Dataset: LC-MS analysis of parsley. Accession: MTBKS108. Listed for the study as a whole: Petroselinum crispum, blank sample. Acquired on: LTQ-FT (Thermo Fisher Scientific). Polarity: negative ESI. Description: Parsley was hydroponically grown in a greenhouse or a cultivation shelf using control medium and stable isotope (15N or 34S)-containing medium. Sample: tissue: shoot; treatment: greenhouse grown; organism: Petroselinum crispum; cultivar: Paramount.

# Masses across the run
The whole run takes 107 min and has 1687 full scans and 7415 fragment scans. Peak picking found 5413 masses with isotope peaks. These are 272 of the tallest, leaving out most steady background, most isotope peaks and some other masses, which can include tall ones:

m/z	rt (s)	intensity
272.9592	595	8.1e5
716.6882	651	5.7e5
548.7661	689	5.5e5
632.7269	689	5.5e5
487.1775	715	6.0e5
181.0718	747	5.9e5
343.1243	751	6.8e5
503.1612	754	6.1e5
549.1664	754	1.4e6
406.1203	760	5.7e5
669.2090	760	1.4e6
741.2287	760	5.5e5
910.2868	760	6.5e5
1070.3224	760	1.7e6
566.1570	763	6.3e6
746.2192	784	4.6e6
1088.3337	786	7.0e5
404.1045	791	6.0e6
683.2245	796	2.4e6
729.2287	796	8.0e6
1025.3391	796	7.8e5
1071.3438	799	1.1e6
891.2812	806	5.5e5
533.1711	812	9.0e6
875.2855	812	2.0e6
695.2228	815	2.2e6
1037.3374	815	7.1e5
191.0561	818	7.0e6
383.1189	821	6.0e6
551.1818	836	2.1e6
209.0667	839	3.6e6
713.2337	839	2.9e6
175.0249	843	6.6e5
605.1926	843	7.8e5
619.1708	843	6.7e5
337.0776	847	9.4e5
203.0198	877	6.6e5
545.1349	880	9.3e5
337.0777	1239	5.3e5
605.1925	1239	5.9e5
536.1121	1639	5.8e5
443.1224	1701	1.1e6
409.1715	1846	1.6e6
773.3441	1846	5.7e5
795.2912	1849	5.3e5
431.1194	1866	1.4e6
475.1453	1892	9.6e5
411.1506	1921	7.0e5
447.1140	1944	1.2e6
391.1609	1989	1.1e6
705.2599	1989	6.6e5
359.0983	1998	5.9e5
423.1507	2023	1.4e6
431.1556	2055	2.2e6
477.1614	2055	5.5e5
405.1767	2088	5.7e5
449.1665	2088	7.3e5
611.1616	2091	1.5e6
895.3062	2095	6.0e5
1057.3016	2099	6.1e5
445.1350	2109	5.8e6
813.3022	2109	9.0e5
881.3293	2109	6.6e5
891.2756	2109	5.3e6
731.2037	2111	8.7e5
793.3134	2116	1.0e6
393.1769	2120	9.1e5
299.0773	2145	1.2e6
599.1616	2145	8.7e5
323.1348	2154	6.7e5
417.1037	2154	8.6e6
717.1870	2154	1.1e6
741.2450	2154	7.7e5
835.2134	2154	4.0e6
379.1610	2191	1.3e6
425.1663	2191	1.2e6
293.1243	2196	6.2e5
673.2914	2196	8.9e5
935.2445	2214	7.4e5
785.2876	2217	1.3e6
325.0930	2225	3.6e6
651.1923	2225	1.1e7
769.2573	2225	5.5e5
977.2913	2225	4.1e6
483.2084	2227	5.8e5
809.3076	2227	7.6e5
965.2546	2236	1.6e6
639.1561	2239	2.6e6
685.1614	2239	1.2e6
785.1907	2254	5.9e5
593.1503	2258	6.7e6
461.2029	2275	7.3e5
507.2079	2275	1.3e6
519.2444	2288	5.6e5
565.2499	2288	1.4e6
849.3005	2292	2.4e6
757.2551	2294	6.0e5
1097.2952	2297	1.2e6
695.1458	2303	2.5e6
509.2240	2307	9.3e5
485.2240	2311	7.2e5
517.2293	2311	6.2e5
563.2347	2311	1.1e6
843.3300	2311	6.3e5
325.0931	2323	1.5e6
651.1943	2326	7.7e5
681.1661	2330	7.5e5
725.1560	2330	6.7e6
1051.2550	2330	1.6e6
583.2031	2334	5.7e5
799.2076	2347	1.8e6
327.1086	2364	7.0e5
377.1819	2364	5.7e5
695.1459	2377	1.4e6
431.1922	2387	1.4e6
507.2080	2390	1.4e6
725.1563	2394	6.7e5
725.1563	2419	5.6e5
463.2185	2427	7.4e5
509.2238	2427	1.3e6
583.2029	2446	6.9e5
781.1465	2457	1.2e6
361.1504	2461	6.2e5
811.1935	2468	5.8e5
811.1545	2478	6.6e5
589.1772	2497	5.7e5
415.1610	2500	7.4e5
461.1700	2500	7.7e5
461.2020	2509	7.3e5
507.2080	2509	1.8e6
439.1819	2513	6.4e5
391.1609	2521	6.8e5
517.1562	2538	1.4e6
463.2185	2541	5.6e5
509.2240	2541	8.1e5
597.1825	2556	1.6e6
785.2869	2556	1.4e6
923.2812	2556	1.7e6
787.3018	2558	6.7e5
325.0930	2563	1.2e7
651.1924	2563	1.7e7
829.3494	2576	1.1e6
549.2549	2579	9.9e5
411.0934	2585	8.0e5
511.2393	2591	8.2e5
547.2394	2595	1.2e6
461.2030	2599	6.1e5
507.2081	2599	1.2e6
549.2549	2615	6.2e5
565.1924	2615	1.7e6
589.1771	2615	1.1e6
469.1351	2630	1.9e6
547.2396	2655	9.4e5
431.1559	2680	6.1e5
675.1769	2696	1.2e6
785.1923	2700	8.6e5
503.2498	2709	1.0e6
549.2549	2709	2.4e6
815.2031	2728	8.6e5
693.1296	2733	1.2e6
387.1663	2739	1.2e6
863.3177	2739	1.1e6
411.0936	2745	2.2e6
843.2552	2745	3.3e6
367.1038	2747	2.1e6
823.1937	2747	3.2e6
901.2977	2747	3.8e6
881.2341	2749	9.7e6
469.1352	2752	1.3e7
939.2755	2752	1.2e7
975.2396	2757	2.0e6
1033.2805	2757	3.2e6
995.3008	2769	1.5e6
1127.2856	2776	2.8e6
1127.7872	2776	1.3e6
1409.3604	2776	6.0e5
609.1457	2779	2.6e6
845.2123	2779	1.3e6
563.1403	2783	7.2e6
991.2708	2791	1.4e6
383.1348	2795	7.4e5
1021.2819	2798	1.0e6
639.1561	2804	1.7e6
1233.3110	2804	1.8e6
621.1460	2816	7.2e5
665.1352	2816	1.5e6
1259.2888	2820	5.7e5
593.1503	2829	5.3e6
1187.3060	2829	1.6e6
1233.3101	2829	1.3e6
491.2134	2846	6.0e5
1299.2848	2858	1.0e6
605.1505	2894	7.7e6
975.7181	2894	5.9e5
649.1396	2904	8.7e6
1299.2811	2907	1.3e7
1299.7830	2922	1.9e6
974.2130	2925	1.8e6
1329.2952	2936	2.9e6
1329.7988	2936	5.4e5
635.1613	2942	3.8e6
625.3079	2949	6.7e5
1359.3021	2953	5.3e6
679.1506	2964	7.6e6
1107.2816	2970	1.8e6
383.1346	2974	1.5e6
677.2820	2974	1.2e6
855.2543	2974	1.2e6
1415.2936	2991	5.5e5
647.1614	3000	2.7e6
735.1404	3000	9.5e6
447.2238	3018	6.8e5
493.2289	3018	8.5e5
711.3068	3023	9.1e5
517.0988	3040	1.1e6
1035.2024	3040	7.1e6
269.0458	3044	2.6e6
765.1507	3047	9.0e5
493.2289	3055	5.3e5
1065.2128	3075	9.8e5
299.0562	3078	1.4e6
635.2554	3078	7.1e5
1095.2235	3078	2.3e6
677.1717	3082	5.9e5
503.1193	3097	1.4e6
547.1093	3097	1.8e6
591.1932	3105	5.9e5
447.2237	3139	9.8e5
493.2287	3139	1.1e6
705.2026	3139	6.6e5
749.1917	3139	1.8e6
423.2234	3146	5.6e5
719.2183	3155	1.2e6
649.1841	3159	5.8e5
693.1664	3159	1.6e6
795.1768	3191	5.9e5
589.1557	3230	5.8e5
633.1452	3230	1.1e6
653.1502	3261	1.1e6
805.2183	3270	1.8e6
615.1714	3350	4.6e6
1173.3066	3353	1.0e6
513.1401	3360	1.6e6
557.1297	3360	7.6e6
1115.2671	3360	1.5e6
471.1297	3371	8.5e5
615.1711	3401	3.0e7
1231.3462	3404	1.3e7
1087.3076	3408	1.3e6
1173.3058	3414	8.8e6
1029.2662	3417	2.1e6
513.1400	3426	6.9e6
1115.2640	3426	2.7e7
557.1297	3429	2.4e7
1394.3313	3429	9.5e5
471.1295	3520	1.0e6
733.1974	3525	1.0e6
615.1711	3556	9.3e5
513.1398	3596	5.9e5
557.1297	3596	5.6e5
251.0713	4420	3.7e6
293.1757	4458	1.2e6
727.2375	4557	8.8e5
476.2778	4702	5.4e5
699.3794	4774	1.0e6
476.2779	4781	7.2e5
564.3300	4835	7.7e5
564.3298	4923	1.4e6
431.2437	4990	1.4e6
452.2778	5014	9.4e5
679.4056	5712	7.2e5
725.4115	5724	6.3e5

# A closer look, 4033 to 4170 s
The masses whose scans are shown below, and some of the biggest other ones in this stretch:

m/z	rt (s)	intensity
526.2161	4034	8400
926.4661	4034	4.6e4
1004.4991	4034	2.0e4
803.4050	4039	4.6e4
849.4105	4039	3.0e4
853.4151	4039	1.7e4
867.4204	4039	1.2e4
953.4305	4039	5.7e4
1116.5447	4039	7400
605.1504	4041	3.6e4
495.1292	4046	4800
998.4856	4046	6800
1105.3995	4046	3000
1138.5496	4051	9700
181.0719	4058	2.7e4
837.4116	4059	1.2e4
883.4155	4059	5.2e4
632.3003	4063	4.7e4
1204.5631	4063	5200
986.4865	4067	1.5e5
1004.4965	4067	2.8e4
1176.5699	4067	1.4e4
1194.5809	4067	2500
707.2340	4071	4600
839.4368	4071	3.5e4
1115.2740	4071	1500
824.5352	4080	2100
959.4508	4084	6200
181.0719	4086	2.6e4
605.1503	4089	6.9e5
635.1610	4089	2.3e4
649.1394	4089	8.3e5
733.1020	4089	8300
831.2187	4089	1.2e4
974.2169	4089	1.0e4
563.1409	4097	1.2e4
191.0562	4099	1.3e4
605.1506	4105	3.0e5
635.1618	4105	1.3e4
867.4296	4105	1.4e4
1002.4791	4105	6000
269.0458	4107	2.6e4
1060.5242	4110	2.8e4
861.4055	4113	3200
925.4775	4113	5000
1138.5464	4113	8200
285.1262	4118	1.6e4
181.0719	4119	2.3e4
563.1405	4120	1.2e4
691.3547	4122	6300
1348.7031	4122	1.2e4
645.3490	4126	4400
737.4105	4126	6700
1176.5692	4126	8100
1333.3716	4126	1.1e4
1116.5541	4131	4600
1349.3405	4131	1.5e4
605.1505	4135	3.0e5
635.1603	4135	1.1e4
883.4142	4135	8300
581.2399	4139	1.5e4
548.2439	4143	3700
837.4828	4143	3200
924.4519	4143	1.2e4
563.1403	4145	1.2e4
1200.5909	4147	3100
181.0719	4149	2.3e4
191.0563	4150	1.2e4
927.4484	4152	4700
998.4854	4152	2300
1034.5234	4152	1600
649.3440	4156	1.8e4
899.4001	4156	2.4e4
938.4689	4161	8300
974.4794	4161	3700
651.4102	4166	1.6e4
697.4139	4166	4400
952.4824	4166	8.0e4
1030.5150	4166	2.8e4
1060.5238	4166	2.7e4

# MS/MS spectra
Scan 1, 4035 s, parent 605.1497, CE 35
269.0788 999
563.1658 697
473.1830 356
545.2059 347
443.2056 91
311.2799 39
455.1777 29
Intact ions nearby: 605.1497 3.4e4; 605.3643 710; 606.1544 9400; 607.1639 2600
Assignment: The ion is C28H29O15-. A better scan would help confirm this. Some main peaks are unassigned, so the spectrum may be mixed.

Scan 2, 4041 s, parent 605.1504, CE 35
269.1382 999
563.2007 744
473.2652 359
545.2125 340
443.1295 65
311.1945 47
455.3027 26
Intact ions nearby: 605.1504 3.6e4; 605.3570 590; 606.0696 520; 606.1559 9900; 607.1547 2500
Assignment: The ion is C28H29O15-. A better scan would help confirm this. Some main peaks are unassigned, so the spectrum may be mixed.

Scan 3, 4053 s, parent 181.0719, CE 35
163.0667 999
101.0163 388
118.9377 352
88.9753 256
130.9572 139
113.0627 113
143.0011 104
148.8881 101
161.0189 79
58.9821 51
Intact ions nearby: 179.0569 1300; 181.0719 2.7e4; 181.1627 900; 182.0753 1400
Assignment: Tentative composition C6H13O6-. Some main peaks are unassigned, so the spectrum may be mixed.

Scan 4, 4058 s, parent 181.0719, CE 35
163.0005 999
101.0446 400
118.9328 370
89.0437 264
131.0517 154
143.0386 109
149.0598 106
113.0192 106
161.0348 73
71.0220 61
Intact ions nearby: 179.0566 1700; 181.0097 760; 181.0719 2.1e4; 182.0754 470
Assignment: Tentative composition C6H13O6-. Some main peaks are unassigned, so the spectrum may be mixed.

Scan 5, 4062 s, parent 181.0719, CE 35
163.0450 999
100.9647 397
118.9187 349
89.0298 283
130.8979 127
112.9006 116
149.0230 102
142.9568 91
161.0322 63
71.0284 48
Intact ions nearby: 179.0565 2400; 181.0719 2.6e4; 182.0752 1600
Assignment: Tentative composition C6H13O6-. A better scan would help confirm this. Some main peaks are unassigned, so the spectrum may be mixed.

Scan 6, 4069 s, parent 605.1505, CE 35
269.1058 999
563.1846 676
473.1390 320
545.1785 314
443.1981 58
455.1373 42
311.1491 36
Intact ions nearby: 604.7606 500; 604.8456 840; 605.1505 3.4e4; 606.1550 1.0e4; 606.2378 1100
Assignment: The ion is C28H29O15-. A better scan would help confirm this. Some main peaks are unassigned, so the spectrum may be mixed.

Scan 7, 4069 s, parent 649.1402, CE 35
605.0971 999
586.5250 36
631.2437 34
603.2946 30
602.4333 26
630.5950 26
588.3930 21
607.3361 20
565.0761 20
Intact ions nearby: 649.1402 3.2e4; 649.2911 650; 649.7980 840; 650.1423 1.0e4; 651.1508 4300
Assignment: Tentative composition C29H29O17-. A better scan would help confirm this. Some main peaks are unassigned, so the spectrum may be mixed.

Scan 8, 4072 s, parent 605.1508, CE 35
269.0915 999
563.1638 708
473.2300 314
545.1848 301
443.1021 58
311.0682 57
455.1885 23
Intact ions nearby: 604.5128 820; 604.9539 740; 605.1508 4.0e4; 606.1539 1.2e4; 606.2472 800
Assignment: The ion is C28H29O15-. A better scan would help confirm this. Some main peaks are unassigned, so the spectrum may be mixed.

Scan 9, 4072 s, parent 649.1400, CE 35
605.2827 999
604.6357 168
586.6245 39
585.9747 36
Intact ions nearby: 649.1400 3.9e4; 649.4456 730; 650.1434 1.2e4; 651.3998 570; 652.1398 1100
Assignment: Tentative composition C29H29O17-. A better scan would help confirm this. Some main peaks are unassigned, so the spectrum may be mixed.

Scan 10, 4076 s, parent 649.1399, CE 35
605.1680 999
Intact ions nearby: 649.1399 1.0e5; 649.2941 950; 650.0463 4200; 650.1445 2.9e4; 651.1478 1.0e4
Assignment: Tentative composition C29H29O17-. A better scan would help confirm this. Some main peaks are unassigned, so the spectrum may be mixed.

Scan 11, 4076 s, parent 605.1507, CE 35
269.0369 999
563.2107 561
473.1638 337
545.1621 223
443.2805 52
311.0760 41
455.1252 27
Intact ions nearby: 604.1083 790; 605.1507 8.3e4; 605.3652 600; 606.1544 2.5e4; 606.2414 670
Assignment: Tentative composition C28H29O15-. A better scan would help confirm this. Some main peaks are unassigned, so the spectrum may be mixed.

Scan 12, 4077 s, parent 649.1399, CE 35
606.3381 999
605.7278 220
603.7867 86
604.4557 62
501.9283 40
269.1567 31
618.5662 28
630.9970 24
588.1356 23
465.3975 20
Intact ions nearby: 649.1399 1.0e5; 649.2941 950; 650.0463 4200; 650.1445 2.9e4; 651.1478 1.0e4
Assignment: Tentative composition C29H29O17-. A better scan would help confirm this. Some main peaks are unassigned, so the spectrum may be mixed.

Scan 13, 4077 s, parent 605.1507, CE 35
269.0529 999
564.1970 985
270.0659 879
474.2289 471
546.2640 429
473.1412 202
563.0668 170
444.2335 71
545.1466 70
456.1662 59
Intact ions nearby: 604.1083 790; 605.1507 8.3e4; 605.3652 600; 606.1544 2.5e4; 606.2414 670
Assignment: Tentative composition C28H29O15-. A better scan would help confirm this. Some main peaks are unassigned, so the spectrum may be mixed.

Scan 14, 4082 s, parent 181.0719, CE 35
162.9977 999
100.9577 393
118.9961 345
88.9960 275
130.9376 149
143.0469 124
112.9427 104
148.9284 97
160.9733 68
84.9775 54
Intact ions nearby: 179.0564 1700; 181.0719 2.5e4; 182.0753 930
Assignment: Tentative composition C6H13O6-. Some main peaks are unassigned, so the spectrum may be mixed.

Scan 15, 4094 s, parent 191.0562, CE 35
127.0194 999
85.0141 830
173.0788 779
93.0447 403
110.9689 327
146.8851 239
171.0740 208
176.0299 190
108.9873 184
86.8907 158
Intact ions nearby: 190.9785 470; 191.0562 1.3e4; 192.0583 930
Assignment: Tentative composition C7H11O6-. A better scan would help confirm this. Some main peaks are unassigned, so the spectrum may be mixed.

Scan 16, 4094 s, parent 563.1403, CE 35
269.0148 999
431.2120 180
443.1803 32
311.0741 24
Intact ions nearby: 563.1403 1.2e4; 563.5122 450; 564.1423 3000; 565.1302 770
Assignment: C26H27O14-; most likely C26H28O14 as [M-H]-. No structure assigned. A better scan would help confirm this.

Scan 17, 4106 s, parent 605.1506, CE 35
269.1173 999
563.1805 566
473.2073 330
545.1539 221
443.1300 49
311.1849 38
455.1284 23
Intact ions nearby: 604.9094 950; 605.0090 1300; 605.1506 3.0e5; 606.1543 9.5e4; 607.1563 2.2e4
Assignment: Tentative composition C28H29O15-. A better scan would help confirm this.

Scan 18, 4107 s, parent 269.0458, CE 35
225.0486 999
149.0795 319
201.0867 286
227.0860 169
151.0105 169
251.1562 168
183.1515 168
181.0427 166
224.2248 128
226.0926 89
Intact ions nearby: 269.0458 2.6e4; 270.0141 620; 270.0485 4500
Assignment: Tentative composition C15H9O5-. A better scan would help confirm this. Some main peaks are unassigned, so the spectrum may be mixed.

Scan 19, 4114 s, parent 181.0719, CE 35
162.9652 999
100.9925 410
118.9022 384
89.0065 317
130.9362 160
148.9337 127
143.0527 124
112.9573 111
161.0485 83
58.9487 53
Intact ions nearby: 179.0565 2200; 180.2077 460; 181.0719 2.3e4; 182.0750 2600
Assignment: Tentative composition C6H13O6-. A better scan would help confirm this. Some main peaks are unassigned, so the spectrum may be mixed.

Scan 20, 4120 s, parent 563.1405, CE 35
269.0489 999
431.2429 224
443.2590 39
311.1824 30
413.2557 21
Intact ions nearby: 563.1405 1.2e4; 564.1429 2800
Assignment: The ion is C26H27O14-. A better scan would help confirm this.

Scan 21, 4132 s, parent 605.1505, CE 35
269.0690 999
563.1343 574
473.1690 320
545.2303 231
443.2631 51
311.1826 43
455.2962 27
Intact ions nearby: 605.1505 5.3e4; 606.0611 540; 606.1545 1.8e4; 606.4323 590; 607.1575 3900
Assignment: Tentative composition C28H29O15-. A better scan would help confirm this. Some main peaks are unassigned, so the spectrum may be mixed.

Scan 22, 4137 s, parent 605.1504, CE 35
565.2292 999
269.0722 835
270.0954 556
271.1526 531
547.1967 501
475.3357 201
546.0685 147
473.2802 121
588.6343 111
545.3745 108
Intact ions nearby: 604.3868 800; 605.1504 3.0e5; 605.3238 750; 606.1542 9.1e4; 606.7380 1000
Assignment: Tentative composition C28H29O15-. A better scan would help confirm this. Some main peaks are unassigned, so the spectrum may be mixed.

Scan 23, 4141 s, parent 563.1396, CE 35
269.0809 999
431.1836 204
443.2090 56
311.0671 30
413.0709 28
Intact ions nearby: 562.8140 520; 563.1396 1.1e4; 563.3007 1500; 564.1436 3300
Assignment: The ion is C26H27O14-. A better scan would help confirm this.
Chance of each structure for C26H28O14 [M-H]-: Schaftoside, O=c1cc(-c2ccc(O)cc2)oc2c(C3OCC(O)C(O)C3O)c(O)c(C3OC(CO)C(O)C(O)C3O)c(O)c12 (21%) | Apiin, O=c1cc(-c2ccc(O)cc2)oc2cc(OC3OC(CO)C(O)C(O)C3OC3OCC(O)(CO)C3O)cc(O)c12 (5%) | other (74%)

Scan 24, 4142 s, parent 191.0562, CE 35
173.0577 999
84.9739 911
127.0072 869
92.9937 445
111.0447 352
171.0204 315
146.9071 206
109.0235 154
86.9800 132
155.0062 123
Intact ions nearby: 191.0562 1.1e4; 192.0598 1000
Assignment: Tentative composition C7H11O6-. Some main peaks are unassigned, so the spectrum may be mixed.

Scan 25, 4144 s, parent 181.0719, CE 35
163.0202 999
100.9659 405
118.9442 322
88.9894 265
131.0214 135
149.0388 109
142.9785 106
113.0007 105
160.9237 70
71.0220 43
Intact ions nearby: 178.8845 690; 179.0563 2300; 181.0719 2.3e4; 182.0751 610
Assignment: Tentative composition C6H13O6-. A better scan would help confirm this. Some main peaks are unassigned, so the spectrum may be mixed.

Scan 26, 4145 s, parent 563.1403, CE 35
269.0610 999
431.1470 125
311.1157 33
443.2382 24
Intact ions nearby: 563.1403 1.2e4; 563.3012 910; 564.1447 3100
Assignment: The ion is C26H27O14-. A better scan would help confirm this.
Chance of each structure for C26H28O14 [M-H]-: Schaftoside, O=c1cc(-c2ccc(O)cc2)oc2c(C3OCC(O)C(O)C3O)c(O)c(C3OC(CO)C(O)C(O)C3O)c(O)c12 (21%) | Apiin, O=c1cc(-c2ccc(O)cc2)oc2cc(OC3OC(CO)C(O)C(O)C3OC3OCC(O)(CO)C3O)cc(O)c12 (5%) | other (74%)

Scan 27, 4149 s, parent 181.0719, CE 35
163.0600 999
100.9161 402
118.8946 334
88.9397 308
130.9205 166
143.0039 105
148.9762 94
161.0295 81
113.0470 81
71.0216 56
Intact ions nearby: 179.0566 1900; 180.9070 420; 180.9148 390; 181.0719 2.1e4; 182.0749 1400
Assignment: Tentative composition C6H13O6-. Some main peaks are unassigned, so the spectrum may be mixed.

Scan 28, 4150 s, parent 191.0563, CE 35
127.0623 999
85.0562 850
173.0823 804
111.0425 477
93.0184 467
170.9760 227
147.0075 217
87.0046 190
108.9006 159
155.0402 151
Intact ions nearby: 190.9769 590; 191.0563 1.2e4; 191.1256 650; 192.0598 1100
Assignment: Tentative composition C7H11O6-. A better scan would help confirm this. Some main peaks are unassigned, so the spectrum may be mixed.

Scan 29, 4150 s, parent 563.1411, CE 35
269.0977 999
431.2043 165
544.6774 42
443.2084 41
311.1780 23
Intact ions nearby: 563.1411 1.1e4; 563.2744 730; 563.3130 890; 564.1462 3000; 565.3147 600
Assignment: The ion is C26H27O14-. A better scan would help confirm this.
Chance of each structure for C26H28O14 [M-H]-: Schaftoside, O=c1cc(-c2ccc(O)cc2)oc2c(C3OCC(O)C(O)C3O)c(O)c(C3OC(CO)C(O)C(O)C3O)c(O)c12 (21%) | Apiin, O=c1cc(-c2ccc(O)cc2)oc2cc(OC3OC(CO)C(O)C(O)C3OC3OCC(O)(CO)C3O)cc(O)c12 (5%) | other (74%)

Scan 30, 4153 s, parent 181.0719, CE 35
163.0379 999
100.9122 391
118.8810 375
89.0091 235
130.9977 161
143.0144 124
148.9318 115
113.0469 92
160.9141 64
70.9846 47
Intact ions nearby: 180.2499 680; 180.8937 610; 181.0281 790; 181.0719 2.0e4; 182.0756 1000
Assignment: Tentative composition C6H13O6-. A better scan would help confirm this. Some main peaks are unassigned, so the spectrum may be mixed.

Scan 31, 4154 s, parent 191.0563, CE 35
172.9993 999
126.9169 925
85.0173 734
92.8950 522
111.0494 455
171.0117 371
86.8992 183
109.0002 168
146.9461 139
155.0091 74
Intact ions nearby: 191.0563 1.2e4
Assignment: Tentative composition C7H11O6-. A better scan would help confirm this. Some main peaks are unassigned, so the spectrum may be mixed.

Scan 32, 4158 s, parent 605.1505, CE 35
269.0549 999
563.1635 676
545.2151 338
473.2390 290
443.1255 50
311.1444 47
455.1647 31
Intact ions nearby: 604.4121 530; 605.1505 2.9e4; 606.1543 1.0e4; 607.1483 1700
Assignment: Tentative composition C28H29O15-. A better scan would help confirm this. Some main peaks are unassigned, so the spectrum may be mixed.

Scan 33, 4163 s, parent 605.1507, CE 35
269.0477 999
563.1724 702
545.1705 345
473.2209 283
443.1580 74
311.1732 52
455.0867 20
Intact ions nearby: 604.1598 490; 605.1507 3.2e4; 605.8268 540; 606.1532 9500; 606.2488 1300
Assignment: Tentative composition C28H29O15-. A better scan would help confirm this.

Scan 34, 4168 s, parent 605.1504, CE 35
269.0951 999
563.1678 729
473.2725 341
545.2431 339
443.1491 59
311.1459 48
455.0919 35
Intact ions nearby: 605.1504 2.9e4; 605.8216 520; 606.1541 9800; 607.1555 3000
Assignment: Tentative composition C28H29O15-. A better scan would help confirm this. Some main peaks are unassigned, so the spectrum may be mixed.

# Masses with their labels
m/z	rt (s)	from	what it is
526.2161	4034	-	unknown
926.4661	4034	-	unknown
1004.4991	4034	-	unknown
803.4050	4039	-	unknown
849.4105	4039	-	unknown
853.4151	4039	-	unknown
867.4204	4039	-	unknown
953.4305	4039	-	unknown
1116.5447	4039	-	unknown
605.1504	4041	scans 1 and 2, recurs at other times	probably C28H29O15- (the spectrum may be mixed) (perhaps background, or a peak's tail)
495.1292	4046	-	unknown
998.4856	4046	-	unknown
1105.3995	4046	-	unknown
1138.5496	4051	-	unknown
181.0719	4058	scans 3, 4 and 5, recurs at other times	tentatively C6H13O6- (the spectrum may be mixed) (perhaps background, or a peak's tail)
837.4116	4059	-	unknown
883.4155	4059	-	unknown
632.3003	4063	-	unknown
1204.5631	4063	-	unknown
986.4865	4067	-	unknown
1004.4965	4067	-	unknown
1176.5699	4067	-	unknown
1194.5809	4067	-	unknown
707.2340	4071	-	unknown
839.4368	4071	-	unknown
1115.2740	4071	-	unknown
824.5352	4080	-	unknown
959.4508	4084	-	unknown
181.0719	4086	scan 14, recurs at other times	tentatively C6H13O6- (the spectrum may be mixed) (perhaps background, or a peak's tail)
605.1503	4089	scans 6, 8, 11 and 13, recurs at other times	probably C28H29O15- (the spectrum may be mixed) (perhaps background, or a peak's tail)
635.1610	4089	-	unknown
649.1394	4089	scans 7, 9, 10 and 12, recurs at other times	tentatively C29H29O17- (the spectrum may be mixed) (perhaps background, or a peak's tail)
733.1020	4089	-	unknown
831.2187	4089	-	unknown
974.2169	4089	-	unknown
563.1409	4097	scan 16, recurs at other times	probably C26H28O14 [M-H]- (perhaps background, or a peak's tail)
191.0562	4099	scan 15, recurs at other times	tentatively C7H11O6- (the spectrum may be mixed) (perhaps background, or a peak's tail)
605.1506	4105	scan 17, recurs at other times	tentatively C28H29O15- (perhaps background, or a peak's tail)
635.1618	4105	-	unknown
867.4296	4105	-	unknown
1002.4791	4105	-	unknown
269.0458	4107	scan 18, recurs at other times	tentatively C15H9O5- (the spectrum may be mixed) (perhaps background, or a peak's tail)
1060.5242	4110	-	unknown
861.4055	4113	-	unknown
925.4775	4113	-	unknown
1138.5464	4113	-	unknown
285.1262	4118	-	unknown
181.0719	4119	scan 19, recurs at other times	tentatively C6H13O6- (the spectrum may be mixed) (perhaps background, or a peak's tail)
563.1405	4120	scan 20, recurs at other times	probably C26H27O14- (perhaps background, or a peak's tail)
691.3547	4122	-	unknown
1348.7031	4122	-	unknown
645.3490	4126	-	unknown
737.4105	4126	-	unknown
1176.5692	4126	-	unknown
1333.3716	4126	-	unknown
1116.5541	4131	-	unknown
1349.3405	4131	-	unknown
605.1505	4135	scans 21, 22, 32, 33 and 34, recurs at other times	tentatively C28H29O15- (the spectrum may be mixed) (perhaps background, or a peak's tail)
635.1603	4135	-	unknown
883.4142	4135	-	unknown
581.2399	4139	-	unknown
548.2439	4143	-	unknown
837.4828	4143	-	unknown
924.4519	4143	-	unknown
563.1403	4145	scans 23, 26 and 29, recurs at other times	probably C26H27O14- (perhaps background, or a peak's tail)
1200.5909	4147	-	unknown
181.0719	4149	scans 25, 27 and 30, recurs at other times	tentatively C6H13O6- (the spectrum may be mixed) (perhaps background, or a peak's tail)
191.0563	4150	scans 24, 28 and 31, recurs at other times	tentatively C7H11O6- (the spectrum may be mixed) (perhaps background, or a peak's tail)
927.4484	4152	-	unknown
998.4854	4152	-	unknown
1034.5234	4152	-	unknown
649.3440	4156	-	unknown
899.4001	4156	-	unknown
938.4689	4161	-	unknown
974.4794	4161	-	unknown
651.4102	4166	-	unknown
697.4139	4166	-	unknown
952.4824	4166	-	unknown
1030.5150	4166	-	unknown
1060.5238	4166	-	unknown